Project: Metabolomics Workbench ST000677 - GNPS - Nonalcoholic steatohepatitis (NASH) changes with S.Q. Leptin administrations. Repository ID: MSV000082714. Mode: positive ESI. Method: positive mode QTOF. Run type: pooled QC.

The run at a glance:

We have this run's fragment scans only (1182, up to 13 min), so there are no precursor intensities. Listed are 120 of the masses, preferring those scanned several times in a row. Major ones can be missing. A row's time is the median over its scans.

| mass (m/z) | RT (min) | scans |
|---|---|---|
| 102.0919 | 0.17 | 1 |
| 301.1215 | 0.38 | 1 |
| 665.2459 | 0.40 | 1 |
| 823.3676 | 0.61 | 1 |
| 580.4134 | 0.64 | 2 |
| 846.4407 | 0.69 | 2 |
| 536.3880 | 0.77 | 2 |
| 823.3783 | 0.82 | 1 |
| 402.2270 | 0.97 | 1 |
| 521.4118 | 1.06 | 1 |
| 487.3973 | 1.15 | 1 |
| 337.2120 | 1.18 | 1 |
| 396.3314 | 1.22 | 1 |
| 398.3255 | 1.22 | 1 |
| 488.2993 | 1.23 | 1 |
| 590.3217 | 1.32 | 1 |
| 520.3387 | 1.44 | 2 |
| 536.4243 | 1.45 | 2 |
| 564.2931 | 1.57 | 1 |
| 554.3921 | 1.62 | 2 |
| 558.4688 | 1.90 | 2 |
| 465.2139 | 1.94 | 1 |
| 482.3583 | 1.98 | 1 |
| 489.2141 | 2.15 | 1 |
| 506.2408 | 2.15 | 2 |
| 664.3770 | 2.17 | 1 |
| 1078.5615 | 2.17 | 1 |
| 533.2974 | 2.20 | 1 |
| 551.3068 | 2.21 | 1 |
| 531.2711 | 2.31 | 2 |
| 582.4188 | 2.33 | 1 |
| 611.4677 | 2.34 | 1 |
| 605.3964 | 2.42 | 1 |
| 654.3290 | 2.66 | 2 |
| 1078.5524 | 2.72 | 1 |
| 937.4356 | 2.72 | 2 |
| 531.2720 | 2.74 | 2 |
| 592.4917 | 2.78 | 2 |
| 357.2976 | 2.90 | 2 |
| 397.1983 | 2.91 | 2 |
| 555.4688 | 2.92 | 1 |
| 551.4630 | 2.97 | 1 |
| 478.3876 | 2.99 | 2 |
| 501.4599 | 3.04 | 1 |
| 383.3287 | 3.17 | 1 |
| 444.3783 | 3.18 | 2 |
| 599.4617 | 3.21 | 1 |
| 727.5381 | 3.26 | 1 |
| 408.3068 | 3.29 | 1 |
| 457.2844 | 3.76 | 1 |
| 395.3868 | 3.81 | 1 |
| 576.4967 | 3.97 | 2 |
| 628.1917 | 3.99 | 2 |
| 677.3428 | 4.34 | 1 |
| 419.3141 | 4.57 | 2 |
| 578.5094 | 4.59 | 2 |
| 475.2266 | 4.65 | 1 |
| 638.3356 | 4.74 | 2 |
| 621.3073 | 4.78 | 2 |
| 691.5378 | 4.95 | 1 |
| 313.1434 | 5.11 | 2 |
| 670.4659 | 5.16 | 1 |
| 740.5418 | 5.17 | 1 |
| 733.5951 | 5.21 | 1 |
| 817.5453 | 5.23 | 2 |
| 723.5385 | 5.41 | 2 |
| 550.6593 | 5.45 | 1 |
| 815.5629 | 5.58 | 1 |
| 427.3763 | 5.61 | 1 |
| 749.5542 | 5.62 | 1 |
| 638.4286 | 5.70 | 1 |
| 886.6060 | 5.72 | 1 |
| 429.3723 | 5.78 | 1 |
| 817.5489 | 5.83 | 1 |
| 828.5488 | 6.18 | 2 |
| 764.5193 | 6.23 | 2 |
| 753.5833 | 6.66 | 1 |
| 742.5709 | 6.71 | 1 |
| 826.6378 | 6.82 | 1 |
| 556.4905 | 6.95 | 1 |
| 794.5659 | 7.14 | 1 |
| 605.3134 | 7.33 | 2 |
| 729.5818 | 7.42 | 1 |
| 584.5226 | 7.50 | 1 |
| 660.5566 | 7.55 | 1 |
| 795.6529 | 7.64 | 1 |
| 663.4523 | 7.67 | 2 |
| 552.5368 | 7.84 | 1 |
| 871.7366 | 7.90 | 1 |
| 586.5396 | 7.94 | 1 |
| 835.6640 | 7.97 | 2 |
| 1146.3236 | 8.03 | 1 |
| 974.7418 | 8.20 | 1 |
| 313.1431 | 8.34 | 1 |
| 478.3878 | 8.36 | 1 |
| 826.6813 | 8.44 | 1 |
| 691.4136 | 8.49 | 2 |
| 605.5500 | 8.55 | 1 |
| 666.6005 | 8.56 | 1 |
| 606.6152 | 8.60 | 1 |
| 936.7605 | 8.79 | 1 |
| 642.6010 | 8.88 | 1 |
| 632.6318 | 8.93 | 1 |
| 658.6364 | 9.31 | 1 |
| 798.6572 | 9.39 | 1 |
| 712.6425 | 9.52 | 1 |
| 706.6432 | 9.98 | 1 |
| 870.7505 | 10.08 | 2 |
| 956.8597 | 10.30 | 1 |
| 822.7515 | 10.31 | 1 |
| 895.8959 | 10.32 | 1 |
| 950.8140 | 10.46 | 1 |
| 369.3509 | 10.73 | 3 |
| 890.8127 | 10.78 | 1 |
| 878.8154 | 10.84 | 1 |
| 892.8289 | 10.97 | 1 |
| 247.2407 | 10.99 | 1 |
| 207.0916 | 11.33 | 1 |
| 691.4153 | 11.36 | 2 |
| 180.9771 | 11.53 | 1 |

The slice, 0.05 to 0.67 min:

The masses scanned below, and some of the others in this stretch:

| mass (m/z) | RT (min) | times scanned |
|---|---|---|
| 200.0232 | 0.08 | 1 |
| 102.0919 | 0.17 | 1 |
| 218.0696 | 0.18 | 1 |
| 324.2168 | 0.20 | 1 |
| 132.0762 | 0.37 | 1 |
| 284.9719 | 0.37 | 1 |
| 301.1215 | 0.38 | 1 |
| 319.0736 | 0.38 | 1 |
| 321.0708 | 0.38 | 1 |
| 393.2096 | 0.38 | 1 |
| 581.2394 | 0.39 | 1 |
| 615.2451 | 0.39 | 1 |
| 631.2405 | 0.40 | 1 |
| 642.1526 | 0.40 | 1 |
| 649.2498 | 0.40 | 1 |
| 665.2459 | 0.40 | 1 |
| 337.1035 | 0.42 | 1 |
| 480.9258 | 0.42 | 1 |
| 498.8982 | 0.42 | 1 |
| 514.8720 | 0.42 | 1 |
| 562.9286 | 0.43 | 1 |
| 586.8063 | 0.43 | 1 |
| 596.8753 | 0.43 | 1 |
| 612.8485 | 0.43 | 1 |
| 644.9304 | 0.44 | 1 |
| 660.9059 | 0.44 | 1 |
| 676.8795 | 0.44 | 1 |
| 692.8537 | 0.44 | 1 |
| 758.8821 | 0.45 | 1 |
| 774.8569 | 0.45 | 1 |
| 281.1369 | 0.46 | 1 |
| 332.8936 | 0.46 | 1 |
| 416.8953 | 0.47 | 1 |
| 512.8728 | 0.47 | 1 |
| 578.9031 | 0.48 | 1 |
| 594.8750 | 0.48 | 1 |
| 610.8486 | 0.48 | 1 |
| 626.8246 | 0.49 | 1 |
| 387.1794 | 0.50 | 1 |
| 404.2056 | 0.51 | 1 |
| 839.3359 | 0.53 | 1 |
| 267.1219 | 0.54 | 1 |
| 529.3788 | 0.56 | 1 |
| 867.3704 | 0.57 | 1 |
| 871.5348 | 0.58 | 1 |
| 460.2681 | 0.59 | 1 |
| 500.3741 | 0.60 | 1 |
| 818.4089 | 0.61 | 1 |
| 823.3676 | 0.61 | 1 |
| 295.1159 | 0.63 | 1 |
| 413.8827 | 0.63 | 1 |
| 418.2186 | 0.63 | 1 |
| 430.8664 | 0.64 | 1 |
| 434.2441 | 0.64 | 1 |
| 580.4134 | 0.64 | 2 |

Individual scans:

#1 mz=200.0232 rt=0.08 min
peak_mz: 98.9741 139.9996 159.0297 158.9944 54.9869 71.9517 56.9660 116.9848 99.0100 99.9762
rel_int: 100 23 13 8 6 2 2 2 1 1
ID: Probably not a sample metabolite as such: calcium adduct ion, CaC6H10NO4+. Estimated probability 0.80.

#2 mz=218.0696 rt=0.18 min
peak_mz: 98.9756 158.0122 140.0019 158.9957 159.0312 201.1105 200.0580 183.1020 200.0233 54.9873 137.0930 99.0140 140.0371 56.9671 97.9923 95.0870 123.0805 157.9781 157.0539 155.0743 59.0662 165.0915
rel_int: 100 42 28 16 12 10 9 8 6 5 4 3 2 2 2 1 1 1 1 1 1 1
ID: Probably not a sample metabolite as such: calcium adduct ion, CaC7H16NO4+. Estimated probability 0.62.

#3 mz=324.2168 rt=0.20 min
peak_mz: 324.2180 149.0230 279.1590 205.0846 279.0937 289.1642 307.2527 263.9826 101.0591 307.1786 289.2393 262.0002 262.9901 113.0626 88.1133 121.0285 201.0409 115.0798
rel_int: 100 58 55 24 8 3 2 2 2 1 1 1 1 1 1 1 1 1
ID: Precursor loses C2H7N to 279.1590. Ranked ion formulas (unconfirmed): C18H30NO4+, score 0.49.

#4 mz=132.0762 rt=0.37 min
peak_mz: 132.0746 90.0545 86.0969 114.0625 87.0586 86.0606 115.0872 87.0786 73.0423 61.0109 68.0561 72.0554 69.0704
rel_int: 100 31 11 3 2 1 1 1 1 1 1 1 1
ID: Fragments with one fitting formula: 90.0545 C3H8NO2+.

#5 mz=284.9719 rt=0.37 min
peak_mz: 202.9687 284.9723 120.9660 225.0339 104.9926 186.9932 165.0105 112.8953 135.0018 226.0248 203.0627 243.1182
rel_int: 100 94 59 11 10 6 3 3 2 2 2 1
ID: Likely inorganic or metal-containing ion. Estimated probability 0.80.

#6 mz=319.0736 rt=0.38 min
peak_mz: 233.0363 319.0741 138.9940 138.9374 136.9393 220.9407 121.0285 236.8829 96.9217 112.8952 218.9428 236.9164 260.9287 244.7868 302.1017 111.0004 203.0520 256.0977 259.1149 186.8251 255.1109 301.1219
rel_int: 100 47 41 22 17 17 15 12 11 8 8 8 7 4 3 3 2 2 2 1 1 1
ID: Tentatively Fenofibric acid, CC(C)(Oc1ccc(C(=O)c2ccc(Cl)cc2)cc1)C(=O)O (C17H15ClO4, [M+H]+). Estimated probability 0.69. Likely class: Benzene and substituted derivatives.
Chance of each structure for C17H15ClO4 [M+H]+:
Fenofibric acid, CC(C)(Oc1ccc(C(=O)c2ccc(Cl)cc2)cc1)C(=O)O: 0.69
something else: 0.31
Peaks:
319.0741 C17H16ClO4+ (precursor)
233.0363 C13H10ClO2+ (loss of C4H6O2)
138.9940 C7H4ClO+
121.0285 C7H5O2+

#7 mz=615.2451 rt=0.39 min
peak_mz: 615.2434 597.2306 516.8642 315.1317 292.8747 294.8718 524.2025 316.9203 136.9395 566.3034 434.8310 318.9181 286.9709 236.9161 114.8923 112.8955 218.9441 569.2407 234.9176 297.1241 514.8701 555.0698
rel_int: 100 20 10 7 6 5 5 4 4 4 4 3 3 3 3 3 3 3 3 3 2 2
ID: Composition C33H35N4O8+; not identified further. This scan alone may not settle the call.

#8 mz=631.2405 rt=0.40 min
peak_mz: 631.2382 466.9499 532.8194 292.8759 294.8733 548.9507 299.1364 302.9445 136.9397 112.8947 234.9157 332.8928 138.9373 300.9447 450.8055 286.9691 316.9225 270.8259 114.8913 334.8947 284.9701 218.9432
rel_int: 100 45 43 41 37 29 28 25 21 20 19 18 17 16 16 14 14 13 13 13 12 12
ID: Ion formula probably C33H35N4O9+. This scan alone may not settle the call.

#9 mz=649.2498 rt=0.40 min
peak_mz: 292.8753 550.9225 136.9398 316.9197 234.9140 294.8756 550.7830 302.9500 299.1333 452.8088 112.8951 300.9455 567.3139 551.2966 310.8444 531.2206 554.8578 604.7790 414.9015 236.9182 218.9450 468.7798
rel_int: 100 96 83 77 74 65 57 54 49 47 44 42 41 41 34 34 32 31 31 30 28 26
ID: Ion formula probably C33H37N4O10+. This scan alone may not settle the call.

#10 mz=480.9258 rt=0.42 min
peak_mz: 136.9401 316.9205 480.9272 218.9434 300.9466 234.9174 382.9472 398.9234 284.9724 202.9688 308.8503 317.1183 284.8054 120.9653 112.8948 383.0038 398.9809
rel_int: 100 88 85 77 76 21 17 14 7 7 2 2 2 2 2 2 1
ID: Likely inorganic or metal-containing ion. Estimated probability 0.80.

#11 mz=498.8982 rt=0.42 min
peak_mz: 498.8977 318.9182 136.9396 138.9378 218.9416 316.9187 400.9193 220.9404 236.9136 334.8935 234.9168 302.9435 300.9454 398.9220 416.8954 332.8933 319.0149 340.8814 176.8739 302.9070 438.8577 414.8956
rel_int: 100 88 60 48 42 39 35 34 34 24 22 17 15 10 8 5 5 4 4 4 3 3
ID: Likely salt cluster ion. Estimated probability 0.80.

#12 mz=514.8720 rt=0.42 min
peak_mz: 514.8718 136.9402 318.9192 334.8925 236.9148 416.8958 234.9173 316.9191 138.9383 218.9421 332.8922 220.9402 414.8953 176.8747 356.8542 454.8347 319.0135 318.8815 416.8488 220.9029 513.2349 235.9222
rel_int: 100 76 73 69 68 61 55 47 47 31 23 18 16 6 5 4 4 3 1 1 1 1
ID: Likely inorganic or metal-containing ion. Estimated probability 0.80.

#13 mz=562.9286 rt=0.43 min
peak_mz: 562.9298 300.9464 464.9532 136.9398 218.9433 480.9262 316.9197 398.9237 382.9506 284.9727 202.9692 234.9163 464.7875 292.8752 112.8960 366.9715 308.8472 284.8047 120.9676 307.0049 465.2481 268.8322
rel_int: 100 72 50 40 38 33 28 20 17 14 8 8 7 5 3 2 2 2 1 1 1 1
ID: Likely inorganic or metal-containing ion. Estimated probability 0.80.

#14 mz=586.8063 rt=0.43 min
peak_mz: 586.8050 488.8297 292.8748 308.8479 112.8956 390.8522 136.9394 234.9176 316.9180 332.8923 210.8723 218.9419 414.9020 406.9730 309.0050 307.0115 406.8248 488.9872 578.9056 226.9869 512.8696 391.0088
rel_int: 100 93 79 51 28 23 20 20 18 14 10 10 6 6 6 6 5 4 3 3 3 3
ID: Likely inorganic or metal-containing ion. Estimated probability 0.80.

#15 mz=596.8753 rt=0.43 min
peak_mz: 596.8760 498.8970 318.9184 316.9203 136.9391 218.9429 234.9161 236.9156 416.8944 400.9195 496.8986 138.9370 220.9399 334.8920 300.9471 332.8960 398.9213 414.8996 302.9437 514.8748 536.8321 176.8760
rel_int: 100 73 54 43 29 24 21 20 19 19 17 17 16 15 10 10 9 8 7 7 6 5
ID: Likely inorganic or metal-containing ion. Estimated probability 0.80.

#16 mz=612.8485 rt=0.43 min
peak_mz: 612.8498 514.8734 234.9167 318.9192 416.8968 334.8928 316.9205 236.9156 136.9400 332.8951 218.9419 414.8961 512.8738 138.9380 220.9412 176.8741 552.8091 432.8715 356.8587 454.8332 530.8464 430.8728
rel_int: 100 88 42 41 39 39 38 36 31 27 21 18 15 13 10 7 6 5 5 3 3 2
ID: Likely inorganic or metal-containing ion. Estimated probability 0.80.

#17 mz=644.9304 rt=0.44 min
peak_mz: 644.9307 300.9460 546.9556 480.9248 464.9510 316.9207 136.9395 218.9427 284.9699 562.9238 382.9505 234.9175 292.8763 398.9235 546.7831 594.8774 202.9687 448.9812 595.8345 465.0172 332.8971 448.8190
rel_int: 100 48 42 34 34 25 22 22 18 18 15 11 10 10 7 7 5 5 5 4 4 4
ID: Likely inorganic or metal-containing ion. Estimated probability 0.80.

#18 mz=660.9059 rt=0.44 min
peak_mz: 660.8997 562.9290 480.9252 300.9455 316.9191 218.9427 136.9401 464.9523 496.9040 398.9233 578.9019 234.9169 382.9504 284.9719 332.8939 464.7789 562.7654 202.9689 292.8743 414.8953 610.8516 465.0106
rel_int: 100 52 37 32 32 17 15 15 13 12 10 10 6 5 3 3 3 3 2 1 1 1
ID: Likely inorganic or metal-containing ion. Estimated probability 0.80.

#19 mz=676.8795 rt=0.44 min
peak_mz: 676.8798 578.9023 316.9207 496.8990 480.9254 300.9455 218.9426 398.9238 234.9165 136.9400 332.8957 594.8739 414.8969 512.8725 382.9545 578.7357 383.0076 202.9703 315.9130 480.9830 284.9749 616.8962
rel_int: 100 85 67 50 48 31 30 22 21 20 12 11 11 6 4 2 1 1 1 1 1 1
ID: Likely inorganic or metal-containing ion. Estimated probability 0.80.

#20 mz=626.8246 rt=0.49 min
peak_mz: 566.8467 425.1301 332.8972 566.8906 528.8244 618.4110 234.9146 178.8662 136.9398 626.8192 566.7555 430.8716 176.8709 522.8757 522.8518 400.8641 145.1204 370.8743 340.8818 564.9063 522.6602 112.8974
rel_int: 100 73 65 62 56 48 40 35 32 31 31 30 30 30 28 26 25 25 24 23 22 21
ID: Likely inorganic or metal-containing ion. Estimated probability 0.65.

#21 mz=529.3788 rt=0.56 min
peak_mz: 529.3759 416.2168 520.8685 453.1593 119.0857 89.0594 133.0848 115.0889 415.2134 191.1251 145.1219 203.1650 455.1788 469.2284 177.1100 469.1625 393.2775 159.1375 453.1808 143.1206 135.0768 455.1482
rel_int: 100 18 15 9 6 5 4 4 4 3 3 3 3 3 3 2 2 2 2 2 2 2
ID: Fragments with one fitting formula: 119.0857 C9H11+, 89.0594 C4H9O2+. Often a marker: 89.0594 (polyethylene glycol unit); isomers are possible.

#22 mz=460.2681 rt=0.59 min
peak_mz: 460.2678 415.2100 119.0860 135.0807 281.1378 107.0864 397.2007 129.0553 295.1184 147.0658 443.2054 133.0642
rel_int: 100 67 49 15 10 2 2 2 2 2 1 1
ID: Ion formula probably C26H38NO6+. Estimated probability 0.59.
Peaks:
460.2678 C26H38NO6+ (precursor)
415.2100 C24H31O6+ (loss of C2H7N)
281.1378 C15H21O5+
135.0807 C9H11O+
119.0860 C9H11+

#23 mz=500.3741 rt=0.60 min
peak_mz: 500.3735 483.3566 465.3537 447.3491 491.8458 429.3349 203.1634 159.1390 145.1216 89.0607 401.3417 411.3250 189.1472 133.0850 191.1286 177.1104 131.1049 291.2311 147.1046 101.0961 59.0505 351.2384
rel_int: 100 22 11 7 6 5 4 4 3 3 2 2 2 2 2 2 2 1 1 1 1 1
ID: Fragments with one fitting formula: 101.0961 C6H13O+.

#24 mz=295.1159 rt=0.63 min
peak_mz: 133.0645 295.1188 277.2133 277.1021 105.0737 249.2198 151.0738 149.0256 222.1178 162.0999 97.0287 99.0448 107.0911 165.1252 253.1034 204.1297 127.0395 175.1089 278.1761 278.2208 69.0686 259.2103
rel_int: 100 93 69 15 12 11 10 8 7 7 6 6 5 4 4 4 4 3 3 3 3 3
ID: Precursor loses C6H10O5 to 133.0645. Fragments with one fitting formula: 99.0448 C5H7O2+, 97.0287 C5H5O2+.

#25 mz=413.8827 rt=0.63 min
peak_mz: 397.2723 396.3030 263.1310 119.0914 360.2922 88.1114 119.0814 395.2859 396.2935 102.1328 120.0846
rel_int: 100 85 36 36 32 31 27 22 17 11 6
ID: Fragments with one fitting formula: 119.0814 C4H11N2O2+, 88.1114 C5H14N+.

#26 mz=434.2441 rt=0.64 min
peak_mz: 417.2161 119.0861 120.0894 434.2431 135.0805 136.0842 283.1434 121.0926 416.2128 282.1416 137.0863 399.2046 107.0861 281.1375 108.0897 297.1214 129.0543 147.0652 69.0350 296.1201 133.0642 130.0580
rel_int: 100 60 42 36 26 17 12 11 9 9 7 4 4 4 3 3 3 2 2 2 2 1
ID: Ion formula probably C26H32N3O3+. This scan alone may not settle the call. Estimated probability 0.67.
Peaks:
434.2431 C26H32N3O3+ (precursor)
417.2161 C26H29N2O3+ (loss of NH3)
399.2046 C26H27N2O2+ (loss of H2O + NH3)
283.1434 C17H19N2O2+
135.0805 C9H11O+
119.0861 C9H11+
107.0861 C8H11+

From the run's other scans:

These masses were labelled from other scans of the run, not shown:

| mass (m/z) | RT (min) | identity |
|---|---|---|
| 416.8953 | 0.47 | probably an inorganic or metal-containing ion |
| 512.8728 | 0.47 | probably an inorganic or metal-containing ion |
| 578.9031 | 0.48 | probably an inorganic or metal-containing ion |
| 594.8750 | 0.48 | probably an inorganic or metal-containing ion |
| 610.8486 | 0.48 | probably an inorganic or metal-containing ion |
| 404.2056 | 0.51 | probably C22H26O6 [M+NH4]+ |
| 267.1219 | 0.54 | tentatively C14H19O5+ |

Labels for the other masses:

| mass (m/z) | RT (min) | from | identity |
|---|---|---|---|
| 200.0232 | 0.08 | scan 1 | probably a calcium adduct ion |
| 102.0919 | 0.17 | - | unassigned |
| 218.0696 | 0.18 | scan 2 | probably a calcium adduct ion |
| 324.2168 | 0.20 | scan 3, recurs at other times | unassigned (perhaps background, or a peak's tail) |
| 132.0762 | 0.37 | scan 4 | unassigned |
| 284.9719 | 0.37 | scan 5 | probably an inorganic or metal-containing ion |
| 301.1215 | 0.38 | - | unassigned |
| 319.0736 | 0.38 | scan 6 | tentatively Fenofibric acid, C17H15ClO4 [M+H]+ |
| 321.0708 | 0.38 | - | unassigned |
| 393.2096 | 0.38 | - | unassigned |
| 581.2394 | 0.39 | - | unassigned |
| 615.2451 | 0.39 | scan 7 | probably C33H35N4O8+ |
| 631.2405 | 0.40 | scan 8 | tentatively C33H35N4O9+ |
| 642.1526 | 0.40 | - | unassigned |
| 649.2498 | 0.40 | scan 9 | tentatively C33H37N4O10+ |
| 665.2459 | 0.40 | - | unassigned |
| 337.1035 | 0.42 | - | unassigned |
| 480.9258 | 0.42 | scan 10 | probably an inorganic or metal-containing ion |
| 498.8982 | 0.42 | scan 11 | probably a salt cluster ion |
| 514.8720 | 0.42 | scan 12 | probably an inorganic or metal-containing ion |
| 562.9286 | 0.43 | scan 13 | probably an inorganic or metal-containing ion |
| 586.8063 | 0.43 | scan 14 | probably an inorganic or metal-containing ion |
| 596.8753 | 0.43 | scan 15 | probably an inorganic or metal-containing ion |
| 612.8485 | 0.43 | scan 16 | probably an inorganic or metal-containing ion |
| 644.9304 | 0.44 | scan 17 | probably an inorganic or metal-containing ion |
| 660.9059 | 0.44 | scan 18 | probably an inorganic or metal-containing ion |
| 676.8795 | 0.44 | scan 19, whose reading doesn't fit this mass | unassigned |
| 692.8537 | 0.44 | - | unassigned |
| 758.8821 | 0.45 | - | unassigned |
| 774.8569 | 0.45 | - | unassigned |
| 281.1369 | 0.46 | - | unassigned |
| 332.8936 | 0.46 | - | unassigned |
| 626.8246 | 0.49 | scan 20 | probably an inorganic or metal-containing ion |
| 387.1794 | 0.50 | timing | probably [M+H]+ of the molecule that gives 404.2056 (C22H26O6) |
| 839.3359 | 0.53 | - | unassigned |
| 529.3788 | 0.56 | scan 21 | unassigned |
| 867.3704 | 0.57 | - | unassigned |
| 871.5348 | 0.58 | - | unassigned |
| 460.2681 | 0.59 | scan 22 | tentatively C26H38NO6+ |
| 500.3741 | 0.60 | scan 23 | unassigned |
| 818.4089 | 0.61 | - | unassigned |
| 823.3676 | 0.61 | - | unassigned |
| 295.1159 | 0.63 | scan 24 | unassigned |
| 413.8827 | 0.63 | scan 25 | unassigned |
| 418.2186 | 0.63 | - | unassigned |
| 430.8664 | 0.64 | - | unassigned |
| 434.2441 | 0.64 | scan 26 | tentatively C26H32N3O3+ |
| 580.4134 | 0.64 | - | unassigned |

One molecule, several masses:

- At 0.51 min, 2 masses probably come from one molecule, C22H26O6: 404.2056 [M+NH4]+ and 387.1794 [M+H]+.